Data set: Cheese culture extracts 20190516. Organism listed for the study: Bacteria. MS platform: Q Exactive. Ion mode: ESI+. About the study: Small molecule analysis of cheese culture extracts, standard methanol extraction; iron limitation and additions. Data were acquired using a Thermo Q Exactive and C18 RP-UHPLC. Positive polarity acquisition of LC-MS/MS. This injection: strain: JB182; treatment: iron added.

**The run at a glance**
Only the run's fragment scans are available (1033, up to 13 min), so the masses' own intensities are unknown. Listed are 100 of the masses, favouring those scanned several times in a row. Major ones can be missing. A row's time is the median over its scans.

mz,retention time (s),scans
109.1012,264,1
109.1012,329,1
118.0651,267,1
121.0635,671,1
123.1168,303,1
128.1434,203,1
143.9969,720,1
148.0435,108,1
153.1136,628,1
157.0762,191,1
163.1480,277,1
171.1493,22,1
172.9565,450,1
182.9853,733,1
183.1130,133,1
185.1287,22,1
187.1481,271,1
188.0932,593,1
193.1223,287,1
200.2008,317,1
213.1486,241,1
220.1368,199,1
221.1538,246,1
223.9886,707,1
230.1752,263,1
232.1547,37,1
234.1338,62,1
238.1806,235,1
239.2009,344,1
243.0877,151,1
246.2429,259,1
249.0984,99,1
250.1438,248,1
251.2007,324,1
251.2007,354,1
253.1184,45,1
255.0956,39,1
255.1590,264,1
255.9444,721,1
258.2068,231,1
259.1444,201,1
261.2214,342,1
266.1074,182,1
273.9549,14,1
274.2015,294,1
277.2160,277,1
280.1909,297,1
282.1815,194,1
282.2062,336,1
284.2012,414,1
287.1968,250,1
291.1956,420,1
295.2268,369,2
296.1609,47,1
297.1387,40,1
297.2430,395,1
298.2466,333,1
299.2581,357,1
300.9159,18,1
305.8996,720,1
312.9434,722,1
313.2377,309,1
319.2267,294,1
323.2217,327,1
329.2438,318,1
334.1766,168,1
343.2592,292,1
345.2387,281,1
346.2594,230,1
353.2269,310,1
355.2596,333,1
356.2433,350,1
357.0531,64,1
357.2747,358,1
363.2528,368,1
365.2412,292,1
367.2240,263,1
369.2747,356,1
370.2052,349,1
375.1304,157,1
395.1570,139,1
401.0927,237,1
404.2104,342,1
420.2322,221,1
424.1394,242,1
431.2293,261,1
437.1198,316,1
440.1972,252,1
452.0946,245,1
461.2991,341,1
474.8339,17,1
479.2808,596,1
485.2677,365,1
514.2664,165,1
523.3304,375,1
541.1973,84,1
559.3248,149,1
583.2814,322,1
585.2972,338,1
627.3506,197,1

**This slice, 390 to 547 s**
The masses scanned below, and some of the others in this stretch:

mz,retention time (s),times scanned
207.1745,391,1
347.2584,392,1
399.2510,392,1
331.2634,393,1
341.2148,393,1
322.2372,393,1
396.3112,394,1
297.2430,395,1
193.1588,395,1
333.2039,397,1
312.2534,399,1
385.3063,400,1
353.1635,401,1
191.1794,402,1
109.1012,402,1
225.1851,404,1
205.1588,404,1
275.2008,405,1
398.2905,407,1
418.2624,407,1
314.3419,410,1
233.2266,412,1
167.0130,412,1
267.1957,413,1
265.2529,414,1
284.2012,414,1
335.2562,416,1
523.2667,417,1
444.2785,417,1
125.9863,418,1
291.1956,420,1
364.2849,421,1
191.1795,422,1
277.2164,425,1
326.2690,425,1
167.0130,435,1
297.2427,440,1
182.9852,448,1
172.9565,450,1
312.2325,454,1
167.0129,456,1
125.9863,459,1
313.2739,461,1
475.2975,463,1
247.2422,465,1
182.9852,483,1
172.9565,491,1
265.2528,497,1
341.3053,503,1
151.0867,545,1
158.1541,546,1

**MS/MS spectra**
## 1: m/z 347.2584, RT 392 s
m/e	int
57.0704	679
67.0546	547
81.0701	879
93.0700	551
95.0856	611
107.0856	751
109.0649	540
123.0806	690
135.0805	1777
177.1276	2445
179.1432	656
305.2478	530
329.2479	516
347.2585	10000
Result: Level 3: related to FA 18:4, with +C4H6O (+70.0419 Da). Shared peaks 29, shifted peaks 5. Ion C22H35O3+, neutral C22H34O3. Treat the relationship as a lead only.
Fragment ions:
- 57.0704: C4H9+
- 67.0546: C5H7+
- 81.0701: C6H9+
- 93.0700: C7H9+
- 95.0856: C7H11+
- 107.0856: C8H11+
- 109.0649: C7H9O+
- 123.0806: C8H11O+
- 177.1276: C12H17O+ (C10H18O2 lost)
- 179.1432: C12H19O+ (C10H16O2 lost)
- 329.2479: C22H33O2+ (H2O lost)
- 347.2585: C22H35O3+ precursor

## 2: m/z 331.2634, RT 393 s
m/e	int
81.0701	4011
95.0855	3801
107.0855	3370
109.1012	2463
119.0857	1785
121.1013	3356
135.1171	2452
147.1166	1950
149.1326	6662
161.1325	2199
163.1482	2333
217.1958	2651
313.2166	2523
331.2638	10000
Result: A weak lead: FA 22:4;O, C22H36O3, [M+H-H2O]+.
Fragment ions:
- 81.0701: C6H9+
- 95.0855: C7H11+
- 107.0855: C8H11+
- 109.1012: C8H13+
- 119.0857: C9H11+
- 121.1013: C9H13+
- 135.1171: C10H15+ (C12H20O2 lost)
- 147.1166: C11H15+ (C11H20O2 lost)
- 149.1326: C11H17+ (C11H18O2 lost)
- 161.1325: C12H17+ (C10H18O2 lost)
- 163.1482: C12H19+ (C10H16O2 lost)
- 217.1958: C16H25+ (C6H10O2 lost)
- 331.2638: C22H35O2+ precursor

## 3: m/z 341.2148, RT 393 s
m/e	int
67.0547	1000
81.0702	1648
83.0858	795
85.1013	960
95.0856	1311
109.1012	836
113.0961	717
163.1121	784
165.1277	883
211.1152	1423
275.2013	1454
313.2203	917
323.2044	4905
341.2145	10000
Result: Tentative composition C19H33O3S+.
Fragment ions:
- 67.0547: C5H7+
- 81.0702: C6H9+
- 83.0858: C6H11+
- 85.1013: C6H13+
- 95.0856: C7H11+
- 109.1012: C8H13+
- 113.0961: C7H13O+
- 163.1121: C11H15O+ (C8H18O2S lost)
- 165.1277: C11H17O+ (C8H16O2S lost)
- 211.1152: C12H19OS+ (C7H14O2 lost)
- 275.2013: C18H27O2+
- 313.2203: C18H33O2S+ (CO lost)
- 323.2044: C19H31O2S+ (H2O lost)
- 341.2145: C19H33O3S+ precursor

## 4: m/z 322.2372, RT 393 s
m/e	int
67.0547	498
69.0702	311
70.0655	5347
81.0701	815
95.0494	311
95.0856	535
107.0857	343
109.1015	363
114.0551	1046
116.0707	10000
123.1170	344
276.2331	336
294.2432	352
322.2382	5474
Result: Level 3: related to the [M+H-H2O]+ ion of 3-hydroxylauroyl proline, CCCCCCCCCC(O)CC(=O)N1CCCC1C(=O)O, with +C2H2 (+26.0157 Da). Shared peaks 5, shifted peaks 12. That gives C19H32NO3+. Likely change: C2H2 more (two carbons and a double bond).
Fragment ions:
- 67.0547: C5H7+
- 69.0702: C5H9+
- 70.0655: C4H8N+
- 81.0701: C6H9+
- 95.0856: C7H11+
- 107.0857: C8H11+
- 109.1015: C8H13+
- 114.0551: C5H8NO2+
- 116.0707: C5H10NO2+
- 123.1170: C9H15+ (C10H17NO3 lost)
- 276.2331: C18H30NO+ (CH2O2 lost)
- 322.2382: C19H32NO3+ precursor

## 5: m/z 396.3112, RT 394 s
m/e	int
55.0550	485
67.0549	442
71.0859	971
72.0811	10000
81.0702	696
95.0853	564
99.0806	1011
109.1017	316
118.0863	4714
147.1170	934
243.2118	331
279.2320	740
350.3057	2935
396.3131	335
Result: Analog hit: FA 18:3 amide of norvaline | [M+H]+ | delta +18.0106 | +H2O. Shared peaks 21, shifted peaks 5. That gives C23H42NO4+. Most simply water added: a hydrated form, or a less dehydrated ion of the same compound, position undetermined. The formula is firmer than the structure.
Fragment ions:
- 55.0550: C4H7+
- 67.0549: C5H7+
- 71.0859: C5H11+
- 72.0811: C4H10N+
- 81.0702: C6H9+
- 95.0853: C7H11+
- 99.0806: C6H11O+
- 109.1017: C8H13+
- 118.0863: C5H12NO2+
- 147.1170: C11H15+
- 279.2320: C18H31O2+ (C5H11NO2 lost)
- 350.3057: C22H40NO2+ (CH2O2 lost)
- 396.3131: C23H42NO4+ precursor

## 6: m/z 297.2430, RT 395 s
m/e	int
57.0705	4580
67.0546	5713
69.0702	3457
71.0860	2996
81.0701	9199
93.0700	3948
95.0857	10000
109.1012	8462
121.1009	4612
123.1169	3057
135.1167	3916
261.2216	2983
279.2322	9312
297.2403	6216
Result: Lipid FA 18:2;O (C18H32O3, [M+H]+), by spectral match.
Fragment ions:
- 57.0705: C4H9+
- 67.0546: C5H7+
- 69.0702: C5H9+
- 71.0860: C5H11+
- 81.0701: C6H9+
- 93.0700: C7H9+
- 95.0857: C7H11+
- 109.1012: C8H13+ (C10H20O3 lost)
- 121.1009: C9H13+ (C9H20O3 lost)
- 123.1169: C9H15+ (C9H18O3 lost)
- 135.1167: C10H15+ (C8H18O3 lost)
- 261.2216: C18H29O+ (2 H2O lost)
- 279.2322: C18H31O2+ (H2O lost)
- 297.2403: C18H33O3+ precursor

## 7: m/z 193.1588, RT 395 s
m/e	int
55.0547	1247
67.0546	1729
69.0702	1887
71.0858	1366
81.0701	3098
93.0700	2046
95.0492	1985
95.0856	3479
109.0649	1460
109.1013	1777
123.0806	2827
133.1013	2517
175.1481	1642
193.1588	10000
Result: Ion formula C13H21O+; adduct and structure open.
Fragment ions:
- 55.0547: C4H7+ (C9H14O lost)
- 67.0546: C5H7+ (C8H14O lost)
- 69.0702: C5H9+ (C8H12O lost)
- 71.0858: C5H11+ (C8H10O lost)
- 81.0701: C6H9+ (C7H12O lost)
- 93.0700: C7H9+ (C6H12O lost)
- 95.0492: C6H7O+ (C7H14 lost)
- 95.0856: C7H11+ (C6H10O lost)
- 109.0649: C7H9O+ (C6H12 lost)
- 109.1013: C8H13+ (C5H8O lost)
- 123.0806: C8H11O+ (C5H10 lost)
- 133.1013: C10H13+ (C3H8O lost)
- 175.1481: C13H19+ (H2O lost)
- 193.1588: C13H21O+ precursor

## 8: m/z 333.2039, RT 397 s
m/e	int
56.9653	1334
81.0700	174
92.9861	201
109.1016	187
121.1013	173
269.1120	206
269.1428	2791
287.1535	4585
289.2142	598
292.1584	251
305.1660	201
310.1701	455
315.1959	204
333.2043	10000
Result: Tentative composition C18H30NaO4+. The call may need more than this one scan.

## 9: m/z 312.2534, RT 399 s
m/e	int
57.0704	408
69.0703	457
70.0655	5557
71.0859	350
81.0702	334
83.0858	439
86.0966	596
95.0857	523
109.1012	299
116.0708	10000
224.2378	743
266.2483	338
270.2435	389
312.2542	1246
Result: Ion formula C18H34NO3+; adduct and structure open.
Fragment ions:
- 57.0704: C4H9+
- 69.0703: C5H9+
- 70.0655: C4H8N+
- 83.0858: C6H11+
- 86.0966: C5H12N+
- 95.0857: C7H11+
- 116.0708: C5H10NO2+ (C13H24O lost)
- 224.2378: C15H30N+ (C3H4O3 lost)
- 312.2542: C18H34NO3+ precursor

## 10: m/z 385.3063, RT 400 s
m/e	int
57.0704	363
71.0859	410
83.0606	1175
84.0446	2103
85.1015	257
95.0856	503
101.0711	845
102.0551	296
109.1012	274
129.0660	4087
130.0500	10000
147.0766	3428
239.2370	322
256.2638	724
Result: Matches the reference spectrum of Gln-C16:0. Formula C21H40N2O4, ion [M+H]+, structure CCCCCCCCCCCCCCCC(=O)NC(CCC(N)=O)C(=O)O. Chain, branch and double-bond positions are not determined.
Fragment ions:
- 83.0606: C4H7N2+
- 84.0446: C4H6NO+
- 85.1015: C6H13+
- 95.0856: C7H11+
- 101.0711: C4H9N2O+
- 102.0551: C4H8NO2+
- 109.1012: C8H13+
- 129.0660: C5H9N2O2+
- 130.0500: C5H8NO3+
- 147.0766: C5H11N2O3+
- 239.2370: C16H31O+ (C5H10N2O3 lost)
- 256.2638: C16H34NO+ (C5H7NO3 lost)

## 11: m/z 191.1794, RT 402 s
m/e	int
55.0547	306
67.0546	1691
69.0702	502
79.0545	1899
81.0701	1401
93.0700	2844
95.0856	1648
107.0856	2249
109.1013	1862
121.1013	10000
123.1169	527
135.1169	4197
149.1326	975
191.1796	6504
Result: Ion formula C14H23+; adduct and structure open.
Fragment ions:
- 67.0546: C5H7+ (C9H16 lost)
- 69.0702: C5H9+ (C9H14 lost)
- 79.0545: C6H7+ (C8H16 lost)
- 81.0701: C6H9+ (C8H14 lost)
- 93.0700: C7H9+ (C7H14 lost)
- 95.0856: C7H11+ (C7H12 lost)
- 107.0856: C8H11+ (C6H12 lost)
- 109.1013: C8H13+ (C6H10 lost)
- 121.1013: C9H13+ (C5H10 lost)
- 123.1169: C9H15+ (C5H8 lost)
- 135.1169: C10H15+ (C4H8 lost)
- 149.1326: C11H17+ (C3H6 lost)
- 191.1796: C14H23+ precursor

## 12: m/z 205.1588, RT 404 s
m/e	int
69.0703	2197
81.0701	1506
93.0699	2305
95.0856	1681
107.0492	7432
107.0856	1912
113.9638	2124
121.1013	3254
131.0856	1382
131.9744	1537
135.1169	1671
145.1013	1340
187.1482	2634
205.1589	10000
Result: Ion formula C14H21O+; adduct and structure open.
Fragment ions:
- 69.0703: C5H9+ (C9H12O lost)
- 81.0701: C6H9+ (C8H12O lost)
- 93.0699: C7H9+ (C7H12O lost)
- 95.0856: C7H11+ (C7H10O lost)
- 107.0492: C7H7O+ (C7H14 lost)
- 107.0856: C8H11+ (C6H10O lost)
- 121.1013: C9H13+ (C5H8O lost)
- 131.0856: C10H11+ (C4H10O lost)
- 135.1169: C10H15+ (C4H6O lost)
- 145.1013: C11H13+ (C3H8O lost)
- 187.1482: C14H19+ (H2O lost)
- 205.1589: C14H21O+ precursor

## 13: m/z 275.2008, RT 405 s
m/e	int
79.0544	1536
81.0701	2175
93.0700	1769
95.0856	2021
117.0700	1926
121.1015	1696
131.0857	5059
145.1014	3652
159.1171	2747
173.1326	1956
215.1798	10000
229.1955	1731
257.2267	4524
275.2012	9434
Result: Ion formula C18H27O2+; adduct and structure open.
Fragment ions:
- 79.0544: C6H7+ (C12H20O2 lost)
- 81.0701: C6H9+ (C12H18O2 lost)
- 93.0700: C7H9+ (C11H18O2 lost)
- 95.0856: C7H11+ (C11H16O2 lost)
- 117.0700: C9H9+ (C9H18O2 lost)
- 121.1015: C9H13+ (C9H14O2 lost)
- 131.0857: C10H11+ (C8H16O2 lost)
- 145.1014: C11H13+ (C7H14O2 lost)
- 159.1171: C12H15+ (C6H12O2 lost)
- 173.1326: C13H17+ (C5H10O2 lost)
- 215.1798: C16H23+ (C2H4O2 lost)
- 229.1955: C17H25+ (CH2O2 lost)
- 275.2012: C18H27O2+ precursor

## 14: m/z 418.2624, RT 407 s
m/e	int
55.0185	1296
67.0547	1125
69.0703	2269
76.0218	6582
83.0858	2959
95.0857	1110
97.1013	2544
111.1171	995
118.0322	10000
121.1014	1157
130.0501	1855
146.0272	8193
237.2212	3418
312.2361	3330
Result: C21H40NO5S+; most likely C21H39NO5S as [M+H]+. No structure assigned.
Fragment ions:
- 55.0185: C3H3O+
- 67.0547: C5H7+
- 69.0703: C5H9+
- 76.0218: C2H6NS+
- 83.0858: C6H11+
- 95.0857: C7H11+
- 97.1013: C7H13+
- 111.1171: C8H15+
- 118.0322: C4H8NOS+
- 121.1014: C9H13+
- 130.0501: C5H8NO3+
- 146.0272: C5H8NO2S+
- 237.2212: C16H29O+ (C5H11NO4S lost)
- 312.2361: C18H34NOS+ (C3H6O4 lost)
Chance of each structure for C21H39NO5S [M+H]+:
- CCCCCCCCCCCCCC(CC(=O)O)SCC(NC(C)=O)C(=O)O (in silico) (11%)
- CCCCCCCCCCCCCC(O)CC(=O)SCC(NC(C)=O)C(=O)O (in silico) (4%)
- CCCCCCCC(SCC(NC(C)=O)C(=O)O)C(CCCCCC)C(=O)O (in silico) (4%)
- none of these (81%)

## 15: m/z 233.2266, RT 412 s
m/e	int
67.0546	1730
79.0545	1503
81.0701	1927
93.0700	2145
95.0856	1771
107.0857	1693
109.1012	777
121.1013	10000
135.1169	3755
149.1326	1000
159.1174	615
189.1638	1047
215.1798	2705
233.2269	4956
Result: Ion formula C17H29+; adduct and structure open.
Fragment ions:
- 67.0546: C5H7+ (C12H22 lost)
- 79.0545: C6H7+ (C11H22 lost)
- 81.0701: C6H9+ (C11H20 lost)
- 93.0700: C7H9+ (C10H20 lost)
- 95.0856: C7H11+ (C10H18 lost)
- 107.0857: C8H11+ (C9H18 lost)
- 109.1012: C8H13+ (C9H16 lost)
- 121.1013: C9H13+ (C8H16 lost)
- 135.1169: C10H15+ (C7H14 lost)
- 149.1326: C11H17+ (C6H12 lost)
- 189.1638: C14H21+ (C3H8 lost)
- 233.2269: C17H29+ precursor
Chance of each structure for C17H30O [M+H-H2O]+:
- heptadeca-7,9,12-trien-6-ol, CCCCC=CCC=CC=CC(O)CCCCC (9%)
- C=CCCCCCC(O)C=CC=CCCCCC (in silico) (4%)
- none of these (87%)

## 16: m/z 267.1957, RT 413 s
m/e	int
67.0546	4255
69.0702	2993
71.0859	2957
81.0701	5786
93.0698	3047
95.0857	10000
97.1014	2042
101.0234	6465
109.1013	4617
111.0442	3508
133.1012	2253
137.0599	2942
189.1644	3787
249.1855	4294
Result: Ion formula C16H27O3+; adduct and structure open.
Fragment ions:
- 67.0546: C5H7+
- 69.0702: C5H9+ (C11H18O3 lost)
- 71.0859: C5H11+ (C11H16O3 lost)
- 81.0701: C6H9+ (C10H18O3 lost)
- 93.0698: C7H9+ (C9H18O3 lost)
- 95.0857: C7H11+ (C9H16O3 lost)
- 97.1014: C7H13+ (C9H14O3 lost)
- 101.0234: C4H5O3+ (C12H22 lost)
- 109.1013: C8H13+ (C8H14O3 lost)
- 111.0442: C6H7O2+ (C10H20O lost)
- 133.1012: C10H13+ (C6H14O3 lost)
- 137.0599: C8H9O2+ (C8H18O lost)
- 189.1644: C14H21+ (C2H6O3 lost)
- 249.1855: C16H25O2+ (H2O lost)

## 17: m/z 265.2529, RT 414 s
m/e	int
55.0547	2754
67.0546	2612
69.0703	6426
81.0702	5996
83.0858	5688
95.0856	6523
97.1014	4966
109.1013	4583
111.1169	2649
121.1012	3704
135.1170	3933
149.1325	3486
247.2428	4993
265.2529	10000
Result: FA 18:1, C18H34O2, [M+H-H2O]+ (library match).
Fragment ions:
- 55.0547: C4H7+
- 67.0546: C5H7+ (C13H26O lost)
- 69.0703: C5H9+ (C13H24O lost)
- 81.0702: C6H9+ (C12H24O lost)
- 83.0858: C6H11+ (C12H22O lost)
- 95.0856: C7H11+ (C11H22O lost)
- 97.1014: C7H13+ (C11H20O lost)
- 109.1013: C8H13+ (C10H20O lost)
- 111.1169: C8H15+ (C10H18O lost)
- 121.1012: C9H13+ (C9H20O lost)
- 135.1170: C10H15+ (C8H18O lost)
- 149.1325: C11H17+ (C7H16O lost)
- 247.2428: C18H31+ (H2O lost)
- 265.2529: C18H33O+ precursor

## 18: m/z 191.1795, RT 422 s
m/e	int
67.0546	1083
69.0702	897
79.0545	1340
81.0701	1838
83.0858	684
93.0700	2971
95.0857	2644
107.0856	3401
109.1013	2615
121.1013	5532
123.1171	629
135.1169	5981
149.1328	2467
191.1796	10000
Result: Ion formula C14H23+; adduct and structure open.
Fragment ions:
- 67.0546: C5H7+ (C9H16 lost)
- 69.0702: C5H9+ (C9H14 lost)
- 79.0545: C6H7+ (C8H16 lost)
- 81.0701: C6H9+ (C8H14 lost)
- 83.0858: C6H11+ (C8H12 lost)
- 93.0700: C7H9+ (C7H14 lost)
- 95.0857: C7H11+ (C7H12 lost)
- 107.0856: C8H11+ (C6H12 lost)
- 109.1013: C8H13+ (C6H10 lost)
- 121.1013: C9H13+ (C5H10 lost)
- 123.1171: C9H15+ (C5H8 lost)
- 135.1169: C10H15+ (C4H8 lost)
- 149.1328: C11H17+ (C3H6 lost)
- 191.1796: C14H23+ precursor

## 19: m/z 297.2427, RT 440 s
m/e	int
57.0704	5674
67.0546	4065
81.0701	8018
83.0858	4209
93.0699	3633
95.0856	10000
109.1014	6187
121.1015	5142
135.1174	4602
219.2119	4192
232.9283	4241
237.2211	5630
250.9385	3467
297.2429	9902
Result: Ion formula C18H33O3+; adduct and structure open.
Fragment ions:
- 57.0704: C4H9+
- 67.0546: C5H7+
- 81.0701: C6H9+
- 83.0858: C6H11+
- 93.0699: C7H9+
- 95.0856: C7H11+
- 109.1014: C8H13+ (C10H20O3 lost)
- 121.1015: C9H13+ (C9H20O3 lost)
- 135.1174: C10H15+ (C8H18O3 lost)
- 219.2119: C16H27+ (C2H6O3 lost)
- 237.2211: C16H29O+ (C2H4O2 lost)
- 297.2429: C18H33O3+ precursor

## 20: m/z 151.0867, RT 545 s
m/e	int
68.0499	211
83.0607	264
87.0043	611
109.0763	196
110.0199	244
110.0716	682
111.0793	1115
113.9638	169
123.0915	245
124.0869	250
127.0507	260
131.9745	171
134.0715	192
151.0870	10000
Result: Tentative composition C8H11N2O+.

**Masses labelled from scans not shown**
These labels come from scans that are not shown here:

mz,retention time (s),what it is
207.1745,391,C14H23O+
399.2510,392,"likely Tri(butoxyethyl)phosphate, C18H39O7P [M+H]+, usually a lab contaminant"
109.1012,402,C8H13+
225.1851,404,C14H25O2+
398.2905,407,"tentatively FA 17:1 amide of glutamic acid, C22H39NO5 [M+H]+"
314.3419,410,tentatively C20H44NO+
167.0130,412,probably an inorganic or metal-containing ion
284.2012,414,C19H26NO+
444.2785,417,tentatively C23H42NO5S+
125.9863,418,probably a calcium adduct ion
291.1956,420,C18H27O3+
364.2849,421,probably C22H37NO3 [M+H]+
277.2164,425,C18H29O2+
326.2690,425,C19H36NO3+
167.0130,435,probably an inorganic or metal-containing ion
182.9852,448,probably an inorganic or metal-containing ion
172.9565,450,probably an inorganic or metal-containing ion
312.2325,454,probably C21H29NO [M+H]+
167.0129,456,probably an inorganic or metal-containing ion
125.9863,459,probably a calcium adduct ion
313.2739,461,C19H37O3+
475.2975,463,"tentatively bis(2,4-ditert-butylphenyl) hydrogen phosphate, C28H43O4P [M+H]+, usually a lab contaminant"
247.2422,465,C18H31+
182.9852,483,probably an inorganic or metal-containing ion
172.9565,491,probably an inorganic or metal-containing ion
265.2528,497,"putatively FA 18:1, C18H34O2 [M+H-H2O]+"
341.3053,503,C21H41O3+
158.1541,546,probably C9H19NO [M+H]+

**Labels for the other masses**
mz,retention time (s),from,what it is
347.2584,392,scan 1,C22H35O3+
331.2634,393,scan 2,"tentatively FA 22:4;O, C22H36O3 [M+H-H2O]+"
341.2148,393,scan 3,tentatively C19H33O3S+
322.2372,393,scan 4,C19H32NO3+
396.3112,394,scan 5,C23H42NO4+
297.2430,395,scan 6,"putatively FA 18:2;O, C18H32O3 [M+H]+"
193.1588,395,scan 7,C13H21O+
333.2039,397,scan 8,tentatively C18H30NaO4+
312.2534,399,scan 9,C18H34NO3+
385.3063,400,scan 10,"putatively Gln-C16:0 or an isomer, C21H40N2O4 [M+H]+"
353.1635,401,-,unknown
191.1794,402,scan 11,C14H23+
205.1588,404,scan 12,C14H21O+
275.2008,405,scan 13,C18H27O2+
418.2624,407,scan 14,probably C21H39NO5S [M+H]+
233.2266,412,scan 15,C17H29+
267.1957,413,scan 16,C16H27O3+
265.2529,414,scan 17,"putatively FA 18:1, C18H34O2 [M+H-H2O]+"
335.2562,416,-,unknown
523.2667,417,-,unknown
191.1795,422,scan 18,C14H23+
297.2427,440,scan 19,C18H33O3+
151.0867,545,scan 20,tentatively C8H11N2O+